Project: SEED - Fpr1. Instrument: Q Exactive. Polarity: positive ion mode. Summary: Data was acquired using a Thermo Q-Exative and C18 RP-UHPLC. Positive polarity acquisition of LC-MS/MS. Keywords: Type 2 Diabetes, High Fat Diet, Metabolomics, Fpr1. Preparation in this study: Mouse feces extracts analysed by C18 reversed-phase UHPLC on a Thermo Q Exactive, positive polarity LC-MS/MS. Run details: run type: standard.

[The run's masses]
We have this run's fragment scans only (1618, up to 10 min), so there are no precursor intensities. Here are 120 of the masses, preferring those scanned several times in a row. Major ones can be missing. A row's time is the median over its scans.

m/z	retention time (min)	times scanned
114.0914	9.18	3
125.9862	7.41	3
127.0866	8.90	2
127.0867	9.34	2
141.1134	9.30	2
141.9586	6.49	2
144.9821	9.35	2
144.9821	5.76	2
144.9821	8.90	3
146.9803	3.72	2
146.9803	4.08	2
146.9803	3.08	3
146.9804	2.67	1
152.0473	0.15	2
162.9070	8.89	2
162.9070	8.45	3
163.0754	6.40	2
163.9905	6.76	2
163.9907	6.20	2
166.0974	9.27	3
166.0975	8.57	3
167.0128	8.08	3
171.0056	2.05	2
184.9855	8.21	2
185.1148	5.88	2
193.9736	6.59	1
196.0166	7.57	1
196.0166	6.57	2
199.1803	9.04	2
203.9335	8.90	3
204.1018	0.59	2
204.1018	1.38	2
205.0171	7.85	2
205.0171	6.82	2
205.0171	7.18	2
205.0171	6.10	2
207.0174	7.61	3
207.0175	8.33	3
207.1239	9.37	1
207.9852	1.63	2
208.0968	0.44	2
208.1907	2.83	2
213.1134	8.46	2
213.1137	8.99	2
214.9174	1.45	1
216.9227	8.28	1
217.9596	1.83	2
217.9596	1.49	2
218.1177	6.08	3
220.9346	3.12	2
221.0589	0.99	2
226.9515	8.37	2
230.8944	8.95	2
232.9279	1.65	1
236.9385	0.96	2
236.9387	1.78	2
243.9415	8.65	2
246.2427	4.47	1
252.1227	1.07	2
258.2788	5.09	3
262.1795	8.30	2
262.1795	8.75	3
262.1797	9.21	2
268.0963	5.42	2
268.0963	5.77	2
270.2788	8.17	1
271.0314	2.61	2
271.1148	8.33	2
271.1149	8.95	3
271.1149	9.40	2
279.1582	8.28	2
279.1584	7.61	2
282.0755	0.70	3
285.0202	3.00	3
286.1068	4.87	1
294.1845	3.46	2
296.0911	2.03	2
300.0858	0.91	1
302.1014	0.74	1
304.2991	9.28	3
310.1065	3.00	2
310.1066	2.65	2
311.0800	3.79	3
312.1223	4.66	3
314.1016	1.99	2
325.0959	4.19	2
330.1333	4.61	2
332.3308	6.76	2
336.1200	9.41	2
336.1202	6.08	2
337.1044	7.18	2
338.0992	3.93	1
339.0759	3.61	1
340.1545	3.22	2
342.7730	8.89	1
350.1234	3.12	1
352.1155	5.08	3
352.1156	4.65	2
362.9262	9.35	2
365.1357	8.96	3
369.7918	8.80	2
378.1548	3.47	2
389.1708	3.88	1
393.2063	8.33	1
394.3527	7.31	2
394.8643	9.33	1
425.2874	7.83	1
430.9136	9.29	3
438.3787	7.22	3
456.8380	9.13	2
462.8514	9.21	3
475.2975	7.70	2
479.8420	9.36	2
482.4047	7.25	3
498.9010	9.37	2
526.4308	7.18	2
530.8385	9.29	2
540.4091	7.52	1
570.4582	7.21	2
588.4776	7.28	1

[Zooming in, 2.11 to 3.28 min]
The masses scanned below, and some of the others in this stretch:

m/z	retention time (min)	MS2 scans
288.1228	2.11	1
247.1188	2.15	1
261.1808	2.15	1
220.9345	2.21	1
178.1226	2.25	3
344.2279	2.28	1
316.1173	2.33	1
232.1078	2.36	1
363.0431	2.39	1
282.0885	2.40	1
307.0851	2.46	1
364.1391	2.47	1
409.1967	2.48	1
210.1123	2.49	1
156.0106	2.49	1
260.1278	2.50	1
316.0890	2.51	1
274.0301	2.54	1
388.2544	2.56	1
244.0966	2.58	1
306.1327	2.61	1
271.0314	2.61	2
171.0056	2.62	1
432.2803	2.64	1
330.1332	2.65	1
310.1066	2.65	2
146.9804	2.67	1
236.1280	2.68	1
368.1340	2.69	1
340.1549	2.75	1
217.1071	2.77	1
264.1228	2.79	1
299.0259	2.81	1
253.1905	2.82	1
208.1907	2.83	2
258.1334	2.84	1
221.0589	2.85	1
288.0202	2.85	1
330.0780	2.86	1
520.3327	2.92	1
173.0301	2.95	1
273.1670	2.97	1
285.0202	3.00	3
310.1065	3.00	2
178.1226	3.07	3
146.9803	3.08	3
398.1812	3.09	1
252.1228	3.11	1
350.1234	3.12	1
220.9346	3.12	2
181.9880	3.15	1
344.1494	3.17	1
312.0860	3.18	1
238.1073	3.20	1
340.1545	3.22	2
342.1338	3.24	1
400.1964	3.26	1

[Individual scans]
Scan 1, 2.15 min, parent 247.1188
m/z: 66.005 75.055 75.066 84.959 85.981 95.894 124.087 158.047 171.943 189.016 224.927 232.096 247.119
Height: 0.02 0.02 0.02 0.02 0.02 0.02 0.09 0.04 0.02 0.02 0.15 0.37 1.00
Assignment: Best ion formula, uncertain: C12H15N4O2+.

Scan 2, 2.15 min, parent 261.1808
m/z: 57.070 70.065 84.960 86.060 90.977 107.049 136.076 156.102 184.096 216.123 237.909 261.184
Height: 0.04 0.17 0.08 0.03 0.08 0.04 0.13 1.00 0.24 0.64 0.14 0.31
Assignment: Neutral losses: C2H7N to 216.123. Best ion formula, uncertain: C12H25N2O4+.

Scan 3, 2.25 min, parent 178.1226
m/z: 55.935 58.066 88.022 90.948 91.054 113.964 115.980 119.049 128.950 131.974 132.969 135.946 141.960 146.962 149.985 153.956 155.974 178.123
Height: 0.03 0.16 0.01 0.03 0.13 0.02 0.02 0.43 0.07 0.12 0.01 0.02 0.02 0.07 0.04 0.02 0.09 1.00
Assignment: Ion formula C11H16NO+; adduct and structure open.

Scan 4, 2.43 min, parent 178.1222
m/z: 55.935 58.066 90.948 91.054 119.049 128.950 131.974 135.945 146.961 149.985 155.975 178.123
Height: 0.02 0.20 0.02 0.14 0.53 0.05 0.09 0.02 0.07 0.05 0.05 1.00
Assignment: Ion formula C11H16NO+; adduct and structure open.

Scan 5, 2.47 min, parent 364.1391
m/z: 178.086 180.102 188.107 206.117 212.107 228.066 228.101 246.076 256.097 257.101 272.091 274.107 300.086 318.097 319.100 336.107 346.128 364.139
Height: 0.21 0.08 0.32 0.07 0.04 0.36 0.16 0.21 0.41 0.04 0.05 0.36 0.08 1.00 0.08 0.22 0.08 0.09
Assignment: Ion formula C18H22NO7+; adduct and structure open.

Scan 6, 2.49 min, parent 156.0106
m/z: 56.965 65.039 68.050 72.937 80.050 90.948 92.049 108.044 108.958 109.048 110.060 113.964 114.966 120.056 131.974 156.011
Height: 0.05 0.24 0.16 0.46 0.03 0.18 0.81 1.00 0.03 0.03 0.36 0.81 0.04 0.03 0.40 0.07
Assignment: Neutral losses: C3H6 to 113.964. Ion C6H6NO2S+, likely [M+H]+ of C6H5NO2S; structure open.

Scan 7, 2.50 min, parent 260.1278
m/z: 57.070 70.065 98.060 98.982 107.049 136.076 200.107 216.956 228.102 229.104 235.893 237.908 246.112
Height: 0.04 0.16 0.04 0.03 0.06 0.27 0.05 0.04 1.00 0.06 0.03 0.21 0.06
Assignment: Neutral losses: CH4O to 228.102. Ion C15H18NO3+, likely [M+H]+ of C15H17NO3; structure open.

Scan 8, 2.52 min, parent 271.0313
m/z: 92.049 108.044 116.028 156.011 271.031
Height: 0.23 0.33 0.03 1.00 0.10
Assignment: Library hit: sulfamethizole; C9H10N4O2S2; [M+H]+; Cc1nnc(NS(=O)(=O)c2ccc(N)cc2)s1. Compound class: Benzenoids > Benzene and substituted derivatives.

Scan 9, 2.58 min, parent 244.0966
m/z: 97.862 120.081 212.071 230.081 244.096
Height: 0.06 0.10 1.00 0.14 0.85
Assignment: Ion C14H14NO3+, likely [M+H]+ of C14H13NO3; structure open.
Chance of each structure for C14H13NO3 [M+H]+:
  methyl 8-oxo-5,6,7,9-tetrahydrocarbazole-3-carboxylate, COC(=O)c1ccc2[nH]c3c(c2c1)CCCC3=O: 0.44
  methyl 2-methoxy-6-pyridin-4-ylbenzoate, COC(=O)c1c(OC)cccc1-c1ccncc1: 0.05
  methyl 8-oxo-5,6,7,9-tetrahydrocarbazole-2-carboxylate, COC(=O)c1ccc2c3c([nH]c2c1)C(=O)CCC3: 0.04
  other: 0.47

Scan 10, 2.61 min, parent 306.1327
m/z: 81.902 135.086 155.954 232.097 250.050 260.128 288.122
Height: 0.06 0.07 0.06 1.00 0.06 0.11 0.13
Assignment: Ion C16H20NO5+, likely [M+H]+ of C16H19NO5; structure open.

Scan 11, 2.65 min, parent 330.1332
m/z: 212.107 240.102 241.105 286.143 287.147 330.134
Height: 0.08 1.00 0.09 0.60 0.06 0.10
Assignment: Ion C18H20NO5+, likely [M+H]+ of C18H19NO5; structure open.

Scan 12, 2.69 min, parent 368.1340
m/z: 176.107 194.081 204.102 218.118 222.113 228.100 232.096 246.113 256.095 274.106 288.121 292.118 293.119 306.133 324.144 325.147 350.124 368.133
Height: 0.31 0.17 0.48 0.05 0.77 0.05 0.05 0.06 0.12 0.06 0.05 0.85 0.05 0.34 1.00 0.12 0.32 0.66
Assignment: Ion C17H22NO8+, likely [M+H]+ of C17H21NO8; structure open.

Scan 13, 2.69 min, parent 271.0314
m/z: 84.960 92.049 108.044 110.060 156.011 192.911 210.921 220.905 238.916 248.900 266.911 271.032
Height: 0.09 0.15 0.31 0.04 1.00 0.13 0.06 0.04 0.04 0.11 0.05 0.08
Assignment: [M+H]+ of C9H10N4O2S2: sulfamethizole, Cc1nnc(NS(=O)(=O)c2ccc(N)cc2)s1. Class: Benzene and substituted derivatives.
Chance of each structure for C9H10N4O2S2 [M+H]+:
  sulfamethizole, Cc1nnc(NS(=O)(=O)c2ccc(N)cc2)s1: 0.90
  other: 0.10

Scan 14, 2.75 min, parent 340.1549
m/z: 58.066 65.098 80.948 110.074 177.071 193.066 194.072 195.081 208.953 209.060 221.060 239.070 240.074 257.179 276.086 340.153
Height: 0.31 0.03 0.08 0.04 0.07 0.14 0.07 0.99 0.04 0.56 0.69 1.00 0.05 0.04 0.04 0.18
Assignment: Ion formula C20H22NO4+; adduct and structure open.

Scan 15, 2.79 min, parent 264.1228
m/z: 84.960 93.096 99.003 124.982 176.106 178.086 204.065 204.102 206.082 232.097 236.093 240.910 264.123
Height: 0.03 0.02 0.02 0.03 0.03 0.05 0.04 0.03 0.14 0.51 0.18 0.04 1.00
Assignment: Ion C14H18NO4+, likely [M+H]+ of C14H17NO4; structure open.

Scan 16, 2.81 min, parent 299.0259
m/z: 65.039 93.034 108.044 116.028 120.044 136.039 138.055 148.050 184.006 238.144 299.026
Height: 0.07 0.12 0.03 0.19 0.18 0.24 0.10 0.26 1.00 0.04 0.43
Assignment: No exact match. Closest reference: sulfamethizole, Cc1nnc(NS(=O)(=O)c2ccc(N)cc2)s1 ([M+H]+ 271.0318), shifted by +27.9949 (+CO). Formula C10H10N4O3S2, [M+H]+. The formula is firmer than the structure.

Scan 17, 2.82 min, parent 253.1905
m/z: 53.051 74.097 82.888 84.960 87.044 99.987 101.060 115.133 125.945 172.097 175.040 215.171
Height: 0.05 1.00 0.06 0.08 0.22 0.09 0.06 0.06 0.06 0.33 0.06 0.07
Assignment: Best ion formula, uncertain: C14H25N2O2+.

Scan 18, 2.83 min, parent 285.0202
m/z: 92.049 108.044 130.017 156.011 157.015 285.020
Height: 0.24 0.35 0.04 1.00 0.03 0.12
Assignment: C10H9ClN4O2S, seen as [M+H]+. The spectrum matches Sulfachloropyridazine, c1(Cl)ccc(NS(=O)(=O)c2ccc(N)cc2)nn1 (MSI level 2). Alternative with the same formula: Sulfaclozine (Nc1ccc(S(=O)(=O)Nc2cncc(Cl)n2)cc1). Class: Benzenoids > Benzene and substituted derivatives.

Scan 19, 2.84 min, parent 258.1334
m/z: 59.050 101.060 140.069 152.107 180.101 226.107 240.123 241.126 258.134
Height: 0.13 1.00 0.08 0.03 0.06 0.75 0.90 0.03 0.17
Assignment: Best ion formula, uncertain: C12H20NO5+.
Chance of each structure for C12H19NO5 [M+H]+:
  COC(=O)CCCN(C)C(=O)C(C)=C(C)C(=O)O: 0.06
  COC(=O)C1CCCN1C(=O)C(C)C(C)C(=O)O: 0.04
  COC(=O)CCCNC(=O)C1C(C(=O)O)C1(C)C: 0.03
  other: 0.87

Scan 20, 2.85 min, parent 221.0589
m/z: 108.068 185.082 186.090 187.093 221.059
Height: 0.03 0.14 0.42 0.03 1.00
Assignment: Ion C10H10ClN4+, likely [M+H]+ of C10H9ClN4; structure open.
Chance of each structure for C10H9ClN4 [M+H]+:
  4-N-(6-chloropyridazin-3-yl)benzene-1,4-diamine, Nc1ccc(Nc2ccc(Cl)nn2)cc1: 0.15
  4-N-(5-chloropyrimidin-2-yl)benzene-1,4-diamine, Nc1ccc(Nc2ncc(Cl)cn2)cc1: 0.04
  Nc1ccc(Nc2nccc(Cl)n2)cc1 (in silico): 0.03
  other: 0.78

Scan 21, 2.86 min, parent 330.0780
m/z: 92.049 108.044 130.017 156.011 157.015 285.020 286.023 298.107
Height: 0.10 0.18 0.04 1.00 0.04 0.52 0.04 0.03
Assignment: Neutral losses: C2H7N to 285.020. Candidate ion formulas, none certain: C17H16NO4S+ 0.15.

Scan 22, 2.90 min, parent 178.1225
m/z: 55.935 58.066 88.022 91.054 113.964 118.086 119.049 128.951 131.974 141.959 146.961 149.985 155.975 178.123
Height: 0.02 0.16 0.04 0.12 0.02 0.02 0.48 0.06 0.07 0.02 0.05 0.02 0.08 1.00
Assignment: Ion formula C11H16NO+; adduct and structure open.
Chance of each structure for C11H16NO [M]+:
  (2-formylphenyl)methyl-trimethylazanium, C[N+](C)(C)Cc1ccccc1C=O: 0.28
  trimethyl(phenacyl)azanium, C[N+](C)(C)CC(=O)c1ccccc1: 0.17
  (3-formylphenyl)methyl-trimethylazanium, C[N+](C)(C)Cc1cccc(C=O)c1: 0.11
  (4-formylphenyl)methyl-trimethylazanium, C[N+](C)(C)Cc1ccc(C=O)cc1: 0.07
  other: 0.37

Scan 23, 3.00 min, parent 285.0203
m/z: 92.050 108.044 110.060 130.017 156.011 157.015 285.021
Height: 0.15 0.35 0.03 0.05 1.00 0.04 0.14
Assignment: C10H9ClN4O2S, seen as [M+H]+. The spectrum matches Sulfachloropyridazine, Nc1ccc(S(=O)(=O)Nc2ccc(Cl)nn2)cc1 (MSI level 2). Could also be Sulfaclozine (Nc1ccc(S(=O)(=O)Nc2cncc(Cl)n2)cc1). Compound class: Benzene and substituted derivatives.

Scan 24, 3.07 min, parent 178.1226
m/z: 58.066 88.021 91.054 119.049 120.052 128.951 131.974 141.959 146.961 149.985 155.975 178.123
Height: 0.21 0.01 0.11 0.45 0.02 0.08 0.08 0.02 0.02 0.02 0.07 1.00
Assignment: Ion formula C11H16NO+; adduct and structure open.

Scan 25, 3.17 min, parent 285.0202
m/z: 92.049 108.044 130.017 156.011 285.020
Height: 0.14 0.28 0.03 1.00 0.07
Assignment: [M+H]+ of C10H9ClN4O2S: Sulfachloropyridazine, Nc1ccc(S(=O)(=O)Nc2ccc(Cl)nn2)cc1. Class: Benzene and substituted derivatives.
Chance of each structure for C10H9ClN4O2S [M+H]+:
  Sulfachloropyridazine, Nc1ccc(S(=O)(=O)Nc2ccc(Cl)nn2)cc1: 0.91
  Sulfaclozine, Nc1ccc(S(=O)(=O)Nc2cncc(Cl)n2)cc1: 0.04
  other: 0.05

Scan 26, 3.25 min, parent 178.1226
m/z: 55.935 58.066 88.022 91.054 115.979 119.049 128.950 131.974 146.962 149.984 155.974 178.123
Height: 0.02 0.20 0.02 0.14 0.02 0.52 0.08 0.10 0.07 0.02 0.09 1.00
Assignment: Ion formula C11H16NO+; adduct and structure open.

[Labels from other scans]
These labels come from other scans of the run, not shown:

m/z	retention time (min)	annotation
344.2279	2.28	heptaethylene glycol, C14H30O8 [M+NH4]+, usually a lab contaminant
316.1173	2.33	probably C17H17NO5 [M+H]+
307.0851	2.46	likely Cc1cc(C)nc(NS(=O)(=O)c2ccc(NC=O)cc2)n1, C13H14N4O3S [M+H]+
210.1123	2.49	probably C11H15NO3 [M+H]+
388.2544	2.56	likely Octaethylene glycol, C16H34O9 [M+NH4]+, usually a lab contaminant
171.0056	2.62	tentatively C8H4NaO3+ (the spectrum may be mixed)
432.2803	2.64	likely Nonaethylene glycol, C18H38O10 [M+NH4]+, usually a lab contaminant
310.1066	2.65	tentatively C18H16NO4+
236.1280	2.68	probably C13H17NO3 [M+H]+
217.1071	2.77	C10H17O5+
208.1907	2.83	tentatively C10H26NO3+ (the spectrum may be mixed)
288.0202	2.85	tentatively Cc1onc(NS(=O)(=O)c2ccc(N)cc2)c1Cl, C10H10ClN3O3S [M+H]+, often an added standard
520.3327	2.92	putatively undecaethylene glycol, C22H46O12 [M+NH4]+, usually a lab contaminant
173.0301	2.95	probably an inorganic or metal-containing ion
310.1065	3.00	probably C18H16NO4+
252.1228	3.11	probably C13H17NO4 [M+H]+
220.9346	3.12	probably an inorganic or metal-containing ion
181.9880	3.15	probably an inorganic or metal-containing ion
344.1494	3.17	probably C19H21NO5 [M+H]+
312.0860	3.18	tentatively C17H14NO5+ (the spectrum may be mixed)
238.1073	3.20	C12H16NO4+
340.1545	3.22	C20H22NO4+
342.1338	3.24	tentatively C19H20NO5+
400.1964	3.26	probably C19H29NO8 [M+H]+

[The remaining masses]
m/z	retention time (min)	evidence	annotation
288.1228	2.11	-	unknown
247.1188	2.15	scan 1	tentatively C12H15N4O2+
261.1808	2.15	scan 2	tentatively C12H25N2O4+
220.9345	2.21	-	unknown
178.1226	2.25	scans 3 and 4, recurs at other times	C11H16NO+ (perhaps background, or a peak's tail)
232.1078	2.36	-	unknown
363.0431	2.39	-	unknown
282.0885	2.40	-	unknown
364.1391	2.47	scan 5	C18H22NO7+
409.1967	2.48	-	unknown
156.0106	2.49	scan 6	probably C6H5NO2S [M+H]+
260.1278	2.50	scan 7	probably C15H17NO3 [M+H]+
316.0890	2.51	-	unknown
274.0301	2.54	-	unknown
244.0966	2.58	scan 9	probably C14H13NO3 [M+H]+
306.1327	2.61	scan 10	probably C16H19NO5 [M+H]+
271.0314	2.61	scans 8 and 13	putatively sulfamethizole, C9H10N4O2S2 [M+H]+, often an added standard
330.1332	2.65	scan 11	probably C18H19NO5 [M+H]+
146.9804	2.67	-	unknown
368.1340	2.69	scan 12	probably C17H21NO8 [M+H]+
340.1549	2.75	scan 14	C20H22NO4+
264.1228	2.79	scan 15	probably C14H17NO4 [M+H]+
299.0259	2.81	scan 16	probably C10H10N4O3S2 [M+H]+
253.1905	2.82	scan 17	tentatively C14H25N2O2+
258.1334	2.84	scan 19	tentatively C12H20NO5+
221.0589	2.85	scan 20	probably C10H9ClN4 [M+H]+
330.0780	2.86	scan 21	unknown
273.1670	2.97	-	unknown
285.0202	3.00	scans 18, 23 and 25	putatively Sulfachloropyridazine or an isomer, C10H9ClN4O2S [M+H]+, often an added standard
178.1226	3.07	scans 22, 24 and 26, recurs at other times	C11H16NO+ (perhaps background, or a peak's tail)
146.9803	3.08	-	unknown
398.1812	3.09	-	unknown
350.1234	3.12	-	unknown